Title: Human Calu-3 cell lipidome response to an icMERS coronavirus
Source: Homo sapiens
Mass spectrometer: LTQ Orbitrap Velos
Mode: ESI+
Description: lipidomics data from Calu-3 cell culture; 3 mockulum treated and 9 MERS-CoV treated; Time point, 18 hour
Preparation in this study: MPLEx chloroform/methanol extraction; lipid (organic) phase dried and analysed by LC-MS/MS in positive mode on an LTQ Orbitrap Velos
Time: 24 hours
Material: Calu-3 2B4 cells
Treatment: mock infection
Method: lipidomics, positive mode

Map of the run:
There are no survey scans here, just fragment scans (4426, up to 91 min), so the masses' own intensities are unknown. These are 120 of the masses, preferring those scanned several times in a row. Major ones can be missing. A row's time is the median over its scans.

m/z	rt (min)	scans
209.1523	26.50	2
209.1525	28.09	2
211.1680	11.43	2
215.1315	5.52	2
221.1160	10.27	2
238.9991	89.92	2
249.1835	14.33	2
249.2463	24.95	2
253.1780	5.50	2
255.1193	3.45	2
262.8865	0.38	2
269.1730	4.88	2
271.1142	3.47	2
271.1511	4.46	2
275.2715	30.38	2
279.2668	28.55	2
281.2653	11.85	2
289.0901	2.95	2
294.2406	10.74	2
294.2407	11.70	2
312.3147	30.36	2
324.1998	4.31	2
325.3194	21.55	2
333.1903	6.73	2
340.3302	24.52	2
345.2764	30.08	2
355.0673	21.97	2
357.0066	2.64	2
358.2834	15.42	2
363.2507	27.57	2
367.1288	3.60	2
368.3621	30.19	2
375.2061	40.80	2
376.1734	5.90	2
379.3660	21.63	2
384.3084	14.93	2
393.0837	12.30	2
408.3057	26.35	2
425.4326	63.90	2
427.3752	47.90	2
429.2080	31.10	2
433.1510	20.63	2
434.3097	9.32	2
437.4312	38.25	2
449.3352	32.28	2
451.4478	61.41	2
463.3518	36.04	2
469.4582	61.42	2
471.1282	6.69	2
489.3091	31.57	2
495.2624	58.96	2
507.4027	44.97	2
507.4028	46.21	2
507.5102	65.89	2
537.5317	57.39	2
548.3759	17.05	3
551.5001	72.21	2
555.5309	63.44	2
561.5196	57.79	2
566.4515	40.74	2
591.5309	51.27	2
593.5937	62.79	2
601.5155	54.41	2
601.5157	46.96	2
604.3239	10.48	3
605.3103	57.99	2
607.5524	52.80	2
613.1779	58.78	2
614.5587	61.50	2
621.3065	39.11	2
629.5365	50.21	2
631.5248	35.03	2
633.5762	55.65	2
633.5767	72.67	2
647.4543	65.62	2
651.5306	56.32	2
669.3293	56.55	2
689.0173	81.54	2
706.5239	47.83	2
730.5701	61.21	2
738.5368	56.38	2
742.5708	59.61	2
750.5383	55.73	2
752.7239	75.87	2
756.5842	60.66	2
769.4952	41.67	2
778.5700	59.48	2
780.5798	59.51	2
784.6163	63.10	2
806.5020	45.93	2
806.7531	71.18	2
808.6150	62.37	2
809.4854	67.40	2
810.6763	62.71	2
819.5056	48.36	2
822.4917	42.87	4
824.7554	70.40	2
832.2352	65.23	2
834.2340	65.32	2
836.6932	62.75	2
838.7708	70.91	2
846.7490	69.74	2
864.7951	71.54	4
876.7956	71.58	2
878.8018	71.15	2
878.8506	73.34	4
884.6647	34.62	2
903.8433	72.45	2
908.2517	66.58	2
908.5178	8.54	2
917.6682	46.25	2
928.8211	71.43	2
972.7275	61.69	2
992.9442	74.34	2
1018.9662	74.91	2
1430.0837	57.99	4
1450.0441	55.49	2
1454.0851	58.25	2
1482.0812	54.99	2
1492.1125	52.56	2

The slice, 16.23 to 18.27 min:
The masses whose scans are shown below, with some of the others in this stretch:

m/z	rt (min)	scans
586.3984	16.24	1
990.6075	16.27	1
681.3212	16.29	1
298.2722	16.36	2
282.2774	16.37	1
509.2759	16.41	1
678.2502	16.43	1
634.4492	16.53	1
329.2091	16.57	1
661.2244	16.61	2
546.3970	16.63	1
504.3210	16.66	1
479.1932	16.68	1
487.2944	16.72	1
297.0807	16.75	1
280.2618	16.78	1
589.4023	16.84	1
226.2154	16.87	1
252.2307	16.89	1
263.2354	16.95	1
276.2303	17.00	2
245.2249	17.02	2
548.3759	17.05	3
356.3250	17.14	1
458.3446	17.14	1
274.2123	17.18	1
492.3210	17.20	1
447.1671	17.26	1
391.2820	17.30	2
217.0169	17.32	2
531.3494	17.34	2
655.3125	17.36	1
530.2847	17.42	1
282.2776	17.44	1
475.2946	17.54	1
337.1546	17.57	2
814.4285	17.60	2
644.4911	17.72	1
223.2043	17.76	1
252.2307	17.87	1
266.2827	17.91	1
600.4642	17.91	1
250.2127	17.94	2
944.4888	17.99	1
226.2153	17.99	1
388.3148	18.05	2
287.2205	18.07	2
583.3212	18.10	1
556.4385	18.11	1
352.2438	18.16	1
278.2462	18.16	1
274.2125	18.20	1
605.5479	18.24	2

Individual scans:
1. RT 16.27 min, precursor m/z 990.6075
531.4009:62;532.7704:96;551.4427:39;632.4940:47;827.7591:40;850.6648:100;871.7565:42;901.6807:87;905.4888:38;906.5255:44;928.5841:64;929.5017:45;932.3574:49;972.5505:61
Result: Ion formula probably C58H90NO8P2+. Another ion of the same compound would help confirm this.

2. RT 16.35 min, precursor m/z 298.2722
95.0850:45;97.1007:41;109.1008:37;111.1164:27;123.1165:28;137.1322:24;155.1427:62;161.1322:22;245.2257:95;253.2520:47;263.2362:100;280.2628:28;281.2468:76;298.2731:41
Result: Composition C18H36NO2+; not identified further. Class: Fatty Acyls.
Peak formulas, by exact mass:
298.2731: C18H36NO2+ precursor
281.2468: C18H33O2+ loss of NH3
280.2628: C18H34NO+ loss of H2O
263.2362: C18H31O+ loss of H2O + NH3
253.2520: C17H33O+ loss of CH3NO
245.2257: C18H29+ loss of 2 H2O + NH3
161.1322: C12H17+
155.1427: C10H19O+
137.1322: C10H17+
123.1165: C9H15+
111.1164: C8H15+
109.1008: C8H13+
97.1007: C7H13+
95.0850: C7H11+
Ranked candidates for C18H35NO2 [M+H]+:
CCCCCCCCCC(=O)CCCCCCCC(N)=O (in silico) (0.13)
10-oxooctadecanamide, CCCCCCCCC(=O)CCCCCCCCC(N)=O (0.03)
none of these (0.84)

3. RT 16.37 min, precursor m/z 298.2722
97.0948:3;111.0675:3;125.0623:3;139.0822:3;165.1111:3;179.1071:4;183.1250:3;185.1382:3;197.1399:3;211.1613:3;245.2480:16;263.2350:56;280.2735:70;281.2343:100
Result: Composition C18H36NO2+; not identified further. A better scan would help confirm this.

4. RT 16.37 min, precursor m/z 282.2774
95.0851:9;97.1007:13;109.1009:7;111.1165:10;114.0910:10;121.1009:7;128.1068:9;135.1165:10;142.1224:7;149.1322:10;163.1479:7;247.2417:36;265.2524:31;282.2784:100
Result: Lipid FA 18:1 amide (C18H35NO, [M+H]+), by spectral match. Compound class: fatty acid amide.
Peak formulas, by exact mass:
282.2784: C18H36NO+ precursor
265.2524: C18H33O+ loss of NH3
247.2417: C18H31+ loss of H2O + NH3
149.1322: C11H17+
142.1224: C8H16NO+
135.1165: C10H15+
128.1068: C7H14NO+
121.1009: C9H13+
114.0910: C6H12NO+
111.1165: C8H15+
109.1009: C8H13+
97.1007: C7H13+
95.0851: C7H11+

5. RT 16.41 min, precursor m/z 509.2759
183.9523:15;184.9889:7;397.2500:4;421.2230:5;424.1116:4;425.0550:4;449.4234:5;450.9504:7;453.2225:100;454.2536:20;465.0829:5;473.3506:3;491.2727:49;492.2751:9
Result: Composition C29H43NaO4P+; not identified further. Another ion of the same compound would help confirm this.

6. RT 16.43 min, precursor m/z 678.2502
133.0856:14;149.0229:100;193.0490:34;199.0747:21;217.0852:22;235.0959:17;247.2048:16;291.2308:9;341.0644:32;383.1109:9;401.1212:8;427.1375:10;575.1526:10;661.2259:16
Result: Ion C36H40NO12+, likely [M+NH4]+ of C36H36O12; structure open.
Peak formulas, by exact mass:
661.2259: C36H37O12+ loss of NH3
575.1526: C31H27O11+
427.1375: C23H23O8+
401.1212: C21H21O8+
383.1109: C21H19O7+
341.0644: C18H13O7+
291.2308: C19H31O2+
247.2048: C17H27O+
235.0959: C13H15O4+
217.0852: C13H13O3+
199.0747: C13H11O2+
193.0490: C10H9O4+
149.0229: C8H5O3+
133.0856: C6H13O3+
Ranked candidates for C36H36O12 [M+NH4]+:
CC1(C)COC(=O)c2ccc(cc2)C(=O)OCCOC(=O)c2ccc(cc2)C(=O)OCC(C)(C)COC(=O)c2ccc(cc2)C(=O)OC1 (in silico) (0.06)
CC1(C)COC(=O)c2cccc(c2)C(=O)OCCOC(=O)c2cccc(c2)C(=O)OCC(C)(C)COC(=O)c2cccc(c2)C(=O)OC1 (in silico) (0.05)
none of these (0.89)

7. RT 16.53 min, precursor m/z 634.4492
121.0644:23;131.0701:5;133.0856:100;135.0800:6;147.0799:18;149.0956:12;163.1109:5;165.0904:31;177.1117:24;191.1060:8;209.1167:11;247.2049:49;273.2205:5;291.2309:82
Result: Tentatively Nonoxynol-9, CCCCCCCCCc1ccc(OCCOCCOCCOCCOCCOCCOCCOCCOCCO)cc1 (C33H60O10, [M+NH4]+). Class: Phenol ethers.
Peak formulas, by exact mass:
291.2309: C19H31O2+
273.2205: C19H29O+
247.2049: C17H27O+
209.1167: C12H17O3+
191.1060: C12H15O2+
177.1117: C8H17O4+
165.0904: C10H13O2+
163.1109: C11H15O+
149.0956: C10H13O+
147.0799: C10H11O+
135.0800: C9H11O+
133.0856: C6H13O3+
131.0701: C6H11O3+
121.0644: C8H9O+
Ranked candidates for C33H60O10 [M+NH4]+:
Nonoxynol-9, CCCCCCCCCc1ccc(OCCOCCOCCOCCOCCOCCOCCOCCOCCO)cc1 (0.52)
CCC(C)CCC(CC)c1ccc(OCCOCCOCCOCCOCCOCCOCCOCCOCCO)cc1 (0.07)
CCC(C)CC(C)(CC)c1ccc(OCCOCCOCCOCCOCCOCCOCCOCCOCCO)cc1 (0.06)
CCCCCCC(C)(C)c1ccc(OCCOCCOCCOCCOCCOCCOCCOCCOCCO)cc1 (0.05)
none of these (0.30)

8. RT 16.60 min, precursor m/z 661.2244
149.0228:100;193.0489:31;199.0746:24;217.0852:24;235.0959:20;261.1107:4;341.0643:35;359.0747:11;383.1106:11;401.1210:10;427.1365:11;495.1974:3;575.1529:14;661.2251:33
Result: Ion formula probably C36H37O12+.
Peak formulas, by exact mass:
661.2251: C36H37O12+ precursor
575.1529: C31H27O11+ loss of C5H10O
427.1365: C23H23O8+
401.1210: C21H21O8+
383.1106: C21H19O7+
359.0747: C18H15O8+
341.0643: C18H13O7+
235.0959: C13H15O4+
217.0852: C13H13O3+
199.0746: C13H11O2+
193.0489: C10H9O4+
149.0228: C8H5O3+
Ranked candidates for C36H36O12 [M+H]+:
CC1(C)COC(=O)c2ccccc2C(=O)OCCOC(=O)c2ccccc2C(=O)OCC(C)(C)COC(=O)c2ccccc2C(=O)OC1 (in silico) (0.15)
none of these (0.85)

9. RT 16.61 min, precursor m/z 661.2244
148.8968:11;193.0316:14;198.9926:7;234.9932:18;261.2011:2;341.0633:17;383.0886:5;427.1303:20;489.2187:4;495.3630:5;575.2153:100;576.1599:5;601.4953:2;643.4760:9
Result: Ion formula probably C36H37O12+. A better scan would help confirm this.

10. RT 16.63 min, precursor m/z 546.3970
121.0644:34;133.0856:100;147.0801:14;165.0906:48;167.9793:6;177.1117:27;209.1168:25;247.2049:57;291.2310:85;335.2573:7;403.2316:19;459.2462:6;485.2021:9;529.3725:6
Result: Tentatively CCCCCCCCCc1ccc(OCCOCCOCCOCCOCCOCCOCCO)cc1 or a related isomer (C29H52O8, [M+NH4]+).
Peak formulas, by exact mass:
529.3725: C29H53O8+ loss of NH3
403.2316: C20H35O8+
291.2310: C19H31O2+
247.2049: C17H27O+
209.1168: C12H17O3+
165.0906: C10H13O2+
147.0801: C10H11O+
121.0644: C8H9O+
Ranked candidates for C29H52O8 [M+NH4]+:
CCCCCCCCCc1ccc(OCCOCCOCCOCCOCCOCCOCCO)cc1 (0.21)
CCCCCCC(C)(C)c1ccc(OCCOCCOCCOCCOCCOCCOCCO)cc1 (0.17)
none of these (0.62)

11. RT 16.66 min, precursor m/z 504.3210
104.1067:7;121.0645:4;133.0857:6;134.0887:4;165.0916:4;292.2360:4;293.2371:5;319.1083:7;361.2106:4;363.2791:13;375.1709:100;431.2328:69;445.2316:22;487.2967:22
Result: Ion formula probably C29H47NO4P+.
Peak formulas, by exact mass:
487.2967: C29H44O4P+ loss of NH3
431.2328: C25H36O4P+ loss of C4H11N
375.1709: C21H28O4P+
319.1083: C17H20O4P+
Ranked candidates for C29H43O4P [M+NH4]+:
CC(C)(C)c1cc2c(c(C(C)(C)C)c1)OP(=O)(O)Oc1c(cc(C(C)(C)C)cc1C(C)(C)C)C2 (0.47)
none of these (0.53)

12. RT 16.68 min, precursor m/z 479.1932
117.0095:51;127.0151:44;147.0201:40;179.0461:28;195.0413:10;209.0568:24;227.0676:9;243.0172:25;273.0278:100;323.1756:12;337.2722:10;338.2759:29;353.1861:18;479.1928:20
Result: Ion C21H37O8P2+, likely [M+H]+ of C21H36O8P2; structure open.
Peak formulas, by exact mass:
479.1928: C21H37O8P2+ precursor
353.1861: C19H30O4P+
323.1756: C18H28O3P+
273.0278: C7H15O7P2+
243.0172: C6H13O6P2+
209.0568: C7H14O5P+
195.0413: C6H12O5P+
179.0461: C6H12O4P+
147.0201: C5H8O3P+
127.0151: C2H8O4P+
Ranked candidates for C21H36O8P2 [M+H]+:
COP(=O)(OC)OCC1(CO)COP(Oc2ccc(C(C)(C)C)cc2C(C)(C)C)OC1 (in silico) (0.13)
none of these (0.87)

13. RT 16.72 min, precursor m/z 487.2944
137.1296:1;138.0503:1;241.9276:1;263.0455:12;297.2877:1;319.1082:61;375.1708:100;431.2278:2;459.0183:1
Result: Tentatively CC(C)(C)c1cc2c(c(C(C)(C)C)c1)OP(=O)(O)Oc1c(cc(C(C)(C)C)cc1C(C)(C)C)C2 (C29H43O4P, [M+H]+). Class: Organic phosphoric acids and derivatives.
Peak formulas, by exact mass:
375.1708: C21H28O4P+
319.1082: C17H20O4P+
263.0455: C13H12O4P+
Ranked candidates for C29H43O4P [M+H]+:
CC(C)(C)c1cc2c(c(C(C)(C)C)c1)OP(=O)(O)Oc1c(cc(C(C)(C)C)cc1C(C)(C)C)C2 (0.54)
CC(C)(C)c1ccc2c(C(C)(C)C)c1Cc1c(C(C)(C)C)ccc(c1C(C)(C)C)OP(=O)(O)O2 (0.04)
COP1(=O)Oc2c(cc(C(C)(C)C)cc2C(C)(C)C)-c2cc(C(C)(C)C)cc(C(C)(C)C)c2O1 (0.04)
CC(C)(C)c1cc2c(c(C(C)(C)C)c1)Cc1c(cc(C(C)(C)C)cc1C(C)(C)C)OP(=O)(O)O2 (0.04)
none of these (0.34)

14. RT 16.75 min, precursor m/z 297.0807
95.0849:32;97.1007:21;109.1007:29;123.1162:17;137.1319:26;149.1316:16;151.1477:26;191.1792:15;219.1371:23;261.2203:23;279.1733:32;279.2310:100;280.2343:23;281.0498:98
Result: By mass alone: 95.0849 C7H11+.

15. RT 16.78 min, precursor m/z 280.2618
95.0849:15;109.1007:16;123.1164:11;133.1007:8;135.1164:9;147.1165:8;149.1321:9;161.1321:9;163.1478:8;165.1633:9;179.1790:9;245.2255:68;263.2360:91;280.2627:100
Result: Composition C18H34NO+; not identified further.
Peak formulas, by exact mass:
280.2627: C18H34NO+ precursor
263.2360: C18H31O+ loss of NH3
245.2255: C18H29+ loss of H2O + NH3
179.1790: C13H23+
165.1633: C12H21+
163.1478: C12H19+
149.1321: C11H17+
147.1165: C11H15+
135.1164: C10H15+
133.1007: C10H13+
123.1164: C9H15+
109.1007: C8H13+
95.0849: C7H11+

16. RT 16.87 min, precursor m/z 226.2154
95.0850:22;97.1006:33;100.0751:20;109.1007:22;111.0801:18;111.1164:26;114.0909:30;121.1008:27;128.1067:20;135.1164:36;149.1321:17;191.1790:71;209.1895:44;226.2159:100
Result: Composition C14H28NO+; not identified further. Class: Fatty Acyls.
Peak formulas, by exact mass:
226.2159: C14H28NO+ precursor
209.1895: C14H25O+ loss of NH3
191.1790: C14H23+ loss of H2O + NH3
149.1321: C11H17+
128.1067: C7H14NO+ loss of C7H14
121.1008: C9H13+
114.0909: C6H12NO+
111.1164: C8H15+
111.0801: C7H11O+
109.1007: C8H13+
100.0751: C5H10NO+
97.1006: C7H13+
95.0850: C7H11+

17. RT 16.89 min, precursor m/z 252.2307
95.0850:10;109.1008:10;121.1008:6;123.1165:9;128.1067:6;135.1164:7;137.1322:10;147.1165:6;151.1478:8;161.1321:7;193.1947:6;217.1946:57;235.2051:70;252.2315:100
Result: Composition C16H30NO+; not identified further. Class: Fatty Acyls.
Peak formulas, by exact mass:
252.2315: C16H30NO+ precursor
235.2051: C16H27O+ loss of NH3
217.1946: C16H25+ loss of H2O + NH3
193.1947: C14H25+ loss of C2H5NO
151.1478: C11H19+
137.1322: C10H17+
135.1164: C10H15+
128.1067: C7H14NO+
123.1165: C9H15+
121.1008: C9H13+
109.1008: C8H13+
95.0850: C7H11+

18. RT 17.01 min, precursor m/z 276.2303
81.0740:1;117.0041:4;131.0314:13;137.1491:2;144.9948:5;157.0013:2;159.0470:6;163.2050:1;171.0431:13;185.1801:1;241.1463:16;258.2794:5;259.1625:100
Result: Composition C18H30NO+; not identified further. A better scan would help confirm this. Some main peaks are unassigned, so the spectrum may be mixed.

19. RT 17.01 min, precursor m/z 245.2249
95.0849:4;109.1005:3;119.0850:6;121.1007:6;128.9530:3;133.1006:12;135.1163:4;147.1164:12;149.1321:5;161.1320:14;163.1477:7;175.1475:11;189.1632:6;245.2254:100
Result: Composition C18H29+; not identified further.
Peak formulas, by exact mass:
245.2254: C18H29+ precursor
189.1632: C14H21+ loss of C4H8
175.1475: C13H19+ loss of C5H10
163.1477: C12H19+ loss of C6H10
161.1320: C12H17+ loss of C6H12
149.1321: C11H17+ loss of C7H12
147.1164: C11H15+ loss of C7H14
135.1163: C10H15+
133.1006: C10H13+
121.1007: C9H13+
119.0850: C9H11+
109.1005: C8H13+
95.0849: C7H11+

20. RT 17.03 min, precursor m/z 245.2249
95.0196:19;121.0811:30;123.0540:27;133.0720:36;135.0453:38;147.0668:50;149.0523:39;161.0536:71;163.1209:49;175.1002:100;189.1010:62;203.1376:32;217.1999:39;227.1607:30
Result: Composition C18H29+; not identified further. A better scan would help confirm this. Some main peaks are unassigned, so the spectrum may be mixed.

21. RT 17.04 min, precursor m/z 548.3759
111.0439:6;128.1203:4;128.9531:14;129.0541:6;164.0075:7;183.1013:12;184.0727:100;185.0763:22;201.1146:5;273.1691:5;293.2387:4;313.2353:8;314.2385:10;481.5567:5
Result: By mass alone: 129.0541 C6H9O3+, 111.0439 C6H7O2+.

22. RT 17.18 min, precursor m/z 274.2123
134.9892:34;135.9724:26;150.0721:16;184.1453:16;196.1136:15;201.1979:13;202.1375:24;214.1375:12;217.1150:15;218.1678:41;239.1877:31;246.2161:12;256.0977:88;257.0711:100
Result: Ion formula probably C16H29NNaO+. Another ion of the same compound would help confirm this. Some main peaks are unassigned, so the spectrum may be mixed.

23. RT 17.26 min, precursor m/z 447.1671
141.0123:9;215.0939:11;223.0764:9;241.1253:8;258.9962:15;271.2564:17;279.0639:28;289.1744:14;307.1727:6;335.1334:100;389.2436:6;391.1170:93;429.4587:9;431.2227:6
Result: Ranked ion formulas (unconfirmed): C21H27N4O5S+, score 0.29.

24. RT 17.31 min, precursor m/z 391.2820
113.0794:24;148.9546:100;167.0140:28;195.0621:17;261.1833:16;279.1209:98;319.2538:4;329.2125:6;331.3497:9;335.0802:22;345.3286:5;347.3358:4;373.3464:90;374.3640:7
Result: Ion formula probably C24H39O4+. Some main peaks are unassigned, so the spectrum may be mixed.

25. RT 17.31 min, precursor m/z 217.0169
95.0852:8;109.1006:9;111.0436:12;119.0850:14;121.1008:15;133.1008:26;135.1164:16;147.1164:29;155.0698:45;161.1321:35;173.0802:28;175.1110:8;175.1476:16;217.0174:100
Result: By mass alone: 111.0436 C6H7O2+.

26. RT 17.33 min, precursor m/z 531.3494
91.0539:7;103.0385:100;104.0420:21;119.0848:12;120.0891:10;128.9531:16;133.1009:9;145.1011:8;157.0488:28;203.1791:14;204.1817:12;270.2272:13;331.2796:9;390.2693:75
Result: By mass alone: 145.1011 C11H13+, 133.1009 C10H13+, 119.0848 C9H11+, 103.0385 C4H7O3+, 91.0539 C7H7+.

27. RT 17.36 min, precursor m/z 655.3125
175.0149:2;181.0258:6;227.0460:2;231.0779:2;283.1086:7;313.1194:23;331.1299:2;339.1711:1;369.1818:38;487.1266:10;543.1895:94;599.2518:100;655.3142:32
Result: Mass differences fit C4H8 to 599.2518. Ranked ion formulas (unconfirmed): C40H44N2NaO5+, score 0.17.

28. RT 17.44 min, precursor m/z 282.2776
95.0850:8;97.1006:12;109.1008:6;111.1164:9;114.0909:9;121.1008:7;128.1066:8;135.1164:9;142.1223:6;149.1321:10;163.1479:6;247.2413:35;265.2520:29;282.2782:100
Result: A weak lead: FA 18:1 amide, C18H35NO, [M+H]+.
Peak formulas, by exact mass:
282.2782: C18H36NO+ precursor
265.2520: C18H33O+ loss of NH3
247.2413: C18H31+ loss of H2O + NH3
149.1321: C11H17+
142.1223: C8H16NO+
135.1164: C10H15+
128.1066: C7H14NO+
121.1008: C9H13+
114.0909: C6H12NO+
111.1164: C8H15+
109.1008: C8H13+
97.1006: C7H13+
95.0850: C7H11+

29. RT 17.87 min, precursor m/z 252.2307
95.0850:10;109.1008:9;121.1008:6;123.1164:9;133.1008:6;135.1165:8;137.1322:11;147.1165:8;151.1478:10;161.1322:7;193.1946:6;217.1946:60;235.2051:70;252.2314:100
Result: Composition C16H30NO+; not identified further. Class: Fatty Acyls.
Peak formulas, by exact mass:
252.2314: C16H30NO+ precursor
235.2051: C16H27O+ loss of NH3
217.1946: C16H25+ loss of H2O + NH3
193.1946: C14H25+ loss of C2H5NO
151.1478: C11H19+
137.1322: C10H17+
135.1165: C10H15+
133.1008: C10H13+
123.1164: C9H15+
121.1008: C9H13+
109.1008: C8H13+
95.0850: C7H11+

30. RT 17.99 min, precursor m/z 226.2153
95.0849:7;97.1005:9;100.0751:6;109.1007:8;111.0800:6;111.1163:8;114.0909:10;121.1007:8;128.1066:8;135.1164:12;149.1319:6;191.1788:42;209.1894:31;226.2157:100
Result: Composition C14H28NO+; not identified further. Class: Fatty Acyls.
Peak formulas, by exact mass:
226.2157: C14H28NO+ precursor
209.1894: C14H25O+ loss of NH3
191.1788: C14H23+ loss of H2O + NH3
149.1319: C11H17+
128.1066: C7H14NO+ loss of C7H14
121.1007: C9H13+
114.0909: C6H12NO+
111.1163: C8H15+
111.0800: C7H11O+
109.1007: C8H13+
100.0751: C5H10NO+
97.1005: C7H13+
95.0849: C7H11+

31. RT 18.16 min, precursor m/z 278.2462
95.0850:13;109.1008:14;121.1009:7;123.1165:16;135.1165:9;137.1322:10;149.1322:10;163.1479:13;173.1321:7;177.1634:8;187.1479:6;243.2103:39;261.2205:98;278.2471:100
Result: Composition C18H32NO+; not identified further.
Peak formulas, by exact mass:
278.2471: C18H32NO+ precursor
261.2205: C18H29O+ loss of NH3
243.2103: C18H27+ loss of H2O + NH3
177.1634: C13H21+
163.1479: C12H19+
149.1322: C11H17+
137.1322: C10H17+
135.1165: C10H15+
123.1165: C9H15+
121.1009: C9H13+
109.1008: C8H13+
95.0850: C7H11+

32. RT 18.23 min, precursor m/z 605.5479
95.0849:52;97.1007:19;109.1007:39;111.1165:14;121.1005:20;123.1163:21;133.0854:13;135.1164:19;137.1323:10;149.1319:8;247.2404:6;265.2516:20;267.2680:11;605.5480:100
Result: Composition C39H73O4+; not identified further. Class: Glycerolipids.
Peak formulas, by exact mass:
605.5480: C39H73O4+ precursor
267.2680: C18H35O+
265.2516: C18H33O+
247.2404: C18H31+
149.1319: C11H17+
137.1323: C10H17+
135.1164: C10H15+
123.1163: C9H15+
121.1005: C9H13+
111.1165: C8H15+
109.1007: C8H13+
97.1007: C7H13+
95.0849: C7H11+

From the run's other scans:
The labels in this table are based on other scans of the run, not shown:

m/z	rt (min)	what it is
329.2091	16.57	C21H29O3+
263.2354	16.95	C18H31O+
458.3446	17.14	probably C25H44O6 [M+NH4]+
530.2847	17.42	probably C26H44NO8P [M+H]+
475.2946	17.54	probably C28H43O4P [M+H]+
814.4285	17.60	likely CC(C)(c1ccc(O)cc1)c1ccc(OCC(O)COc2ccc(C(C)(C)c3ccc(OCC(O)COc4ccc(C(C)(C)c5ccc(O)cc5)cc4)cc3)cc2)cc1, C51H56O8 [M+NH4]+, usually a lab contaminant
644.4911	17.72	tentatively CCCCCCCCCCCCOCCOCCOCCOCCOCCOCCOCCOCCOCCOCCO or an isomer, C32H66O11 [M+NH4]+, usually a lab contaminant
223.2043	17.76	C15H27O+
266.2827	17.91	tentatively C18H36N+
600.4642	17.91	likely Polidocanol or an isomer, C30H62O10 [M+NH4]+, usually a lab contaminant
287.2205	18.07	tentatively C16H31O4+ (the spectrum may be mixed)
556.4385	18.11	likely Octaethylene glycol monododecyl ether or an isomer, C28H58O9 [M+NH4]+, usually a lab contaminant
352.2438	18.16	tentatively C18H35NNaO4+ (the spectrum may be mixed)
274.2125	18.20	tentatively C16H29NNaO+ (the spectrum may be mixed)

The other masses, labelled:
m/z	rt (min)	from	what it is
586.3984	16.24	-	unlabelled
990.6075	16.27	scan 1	tentatively C58H90NO8P2+
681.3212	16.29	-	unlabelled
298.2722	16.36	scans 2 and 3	C18H36NO2+
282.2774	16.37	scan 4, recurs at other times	putatively FA 18:1 amide, C18H35NO [M+H]+, usually a lab contaminant (perhaps background, or a peak's tail)
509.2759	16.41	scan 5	probably C29H43NaO4P+
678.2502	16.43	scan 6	probably C36H36O12 [M+NH4]+
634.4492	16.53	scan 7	tentatively Nonoxynol-9, C33H60O10 [M+NH4]+, usually a lab contaminant
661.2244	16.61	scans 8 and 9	tentatively C36H37O12+
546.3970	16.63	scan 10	tentatively CCCCCCCCCc1ccc(OCCOCCOCCOCCOCCOCCOCCO)cc1 or an isomer, C29H52O8 [M+NH4]+, usually a lab contaminant
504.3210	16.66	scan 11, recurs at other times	tentatively C29H47NO4P+ (perhaps background, or a peak's tail)
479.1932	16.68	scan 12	probably C21H36O8P2 [M+H]+
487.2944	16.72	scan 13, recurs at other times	tentatively CC(C)(C)c1cc2c(c(C(C)(C)C)c1)OP(=O)(O)Oc1c(cc(C(C)(C)C)cc1C(C)(C)C)C2, C29H43O4P [M+H]+, usually a lab contaminant (perhaps background, or a peak's tail)
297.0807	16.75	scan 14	unlabelled
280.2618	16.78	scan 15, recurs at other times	C18H34NO+ (perhaps background, or a peak's tail)
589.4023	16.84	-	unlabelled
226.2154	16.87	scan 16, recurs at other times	C14H28NO+ (perhaps background, or a peak's tail)
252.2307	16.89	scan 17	C16H30NO+
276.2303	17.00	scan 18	probably C18H30NO+ (the spectrum may be mixed)
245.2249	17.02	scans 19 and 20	C18H29+
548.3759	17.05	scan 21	unlabelled
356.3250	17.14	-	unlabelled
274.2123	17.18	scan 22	tentatively C16H29NNaO+ (the spectrum may be mixed)
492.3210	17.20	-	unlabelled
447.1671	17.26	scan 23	unlabelled
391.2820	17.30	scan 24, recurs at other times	tentatively C24H39O4+ (the spectrum may be mixed) (perhaps background, or a peak's tail)
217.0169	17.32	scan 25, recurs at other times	unlabelled (perhaps background, or a peak's tail)
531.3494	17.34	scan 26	unlabelled
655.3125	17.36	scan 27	unlabelled
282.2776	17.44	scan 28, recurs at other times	tentatively FA 18:1 amide, C18H35NO [M+H]+, usually a lab contaminant (perhaps background, or a peak's tail)
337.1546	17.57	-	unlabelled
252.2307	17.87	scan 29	C16H30NO+
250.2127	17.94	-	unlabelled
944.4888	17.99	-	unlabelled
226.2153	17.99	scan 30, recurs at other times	C14H28NO+ (perhaps background, or a peak's tail)
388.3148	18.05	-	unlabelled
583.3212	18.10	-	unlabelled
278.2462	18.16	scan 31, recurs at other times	C18H32NO+ (perhaps background, or a peak's tail)
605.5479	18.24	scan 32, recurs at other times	C39H73O4+ (perhaps background, or a peak's tail)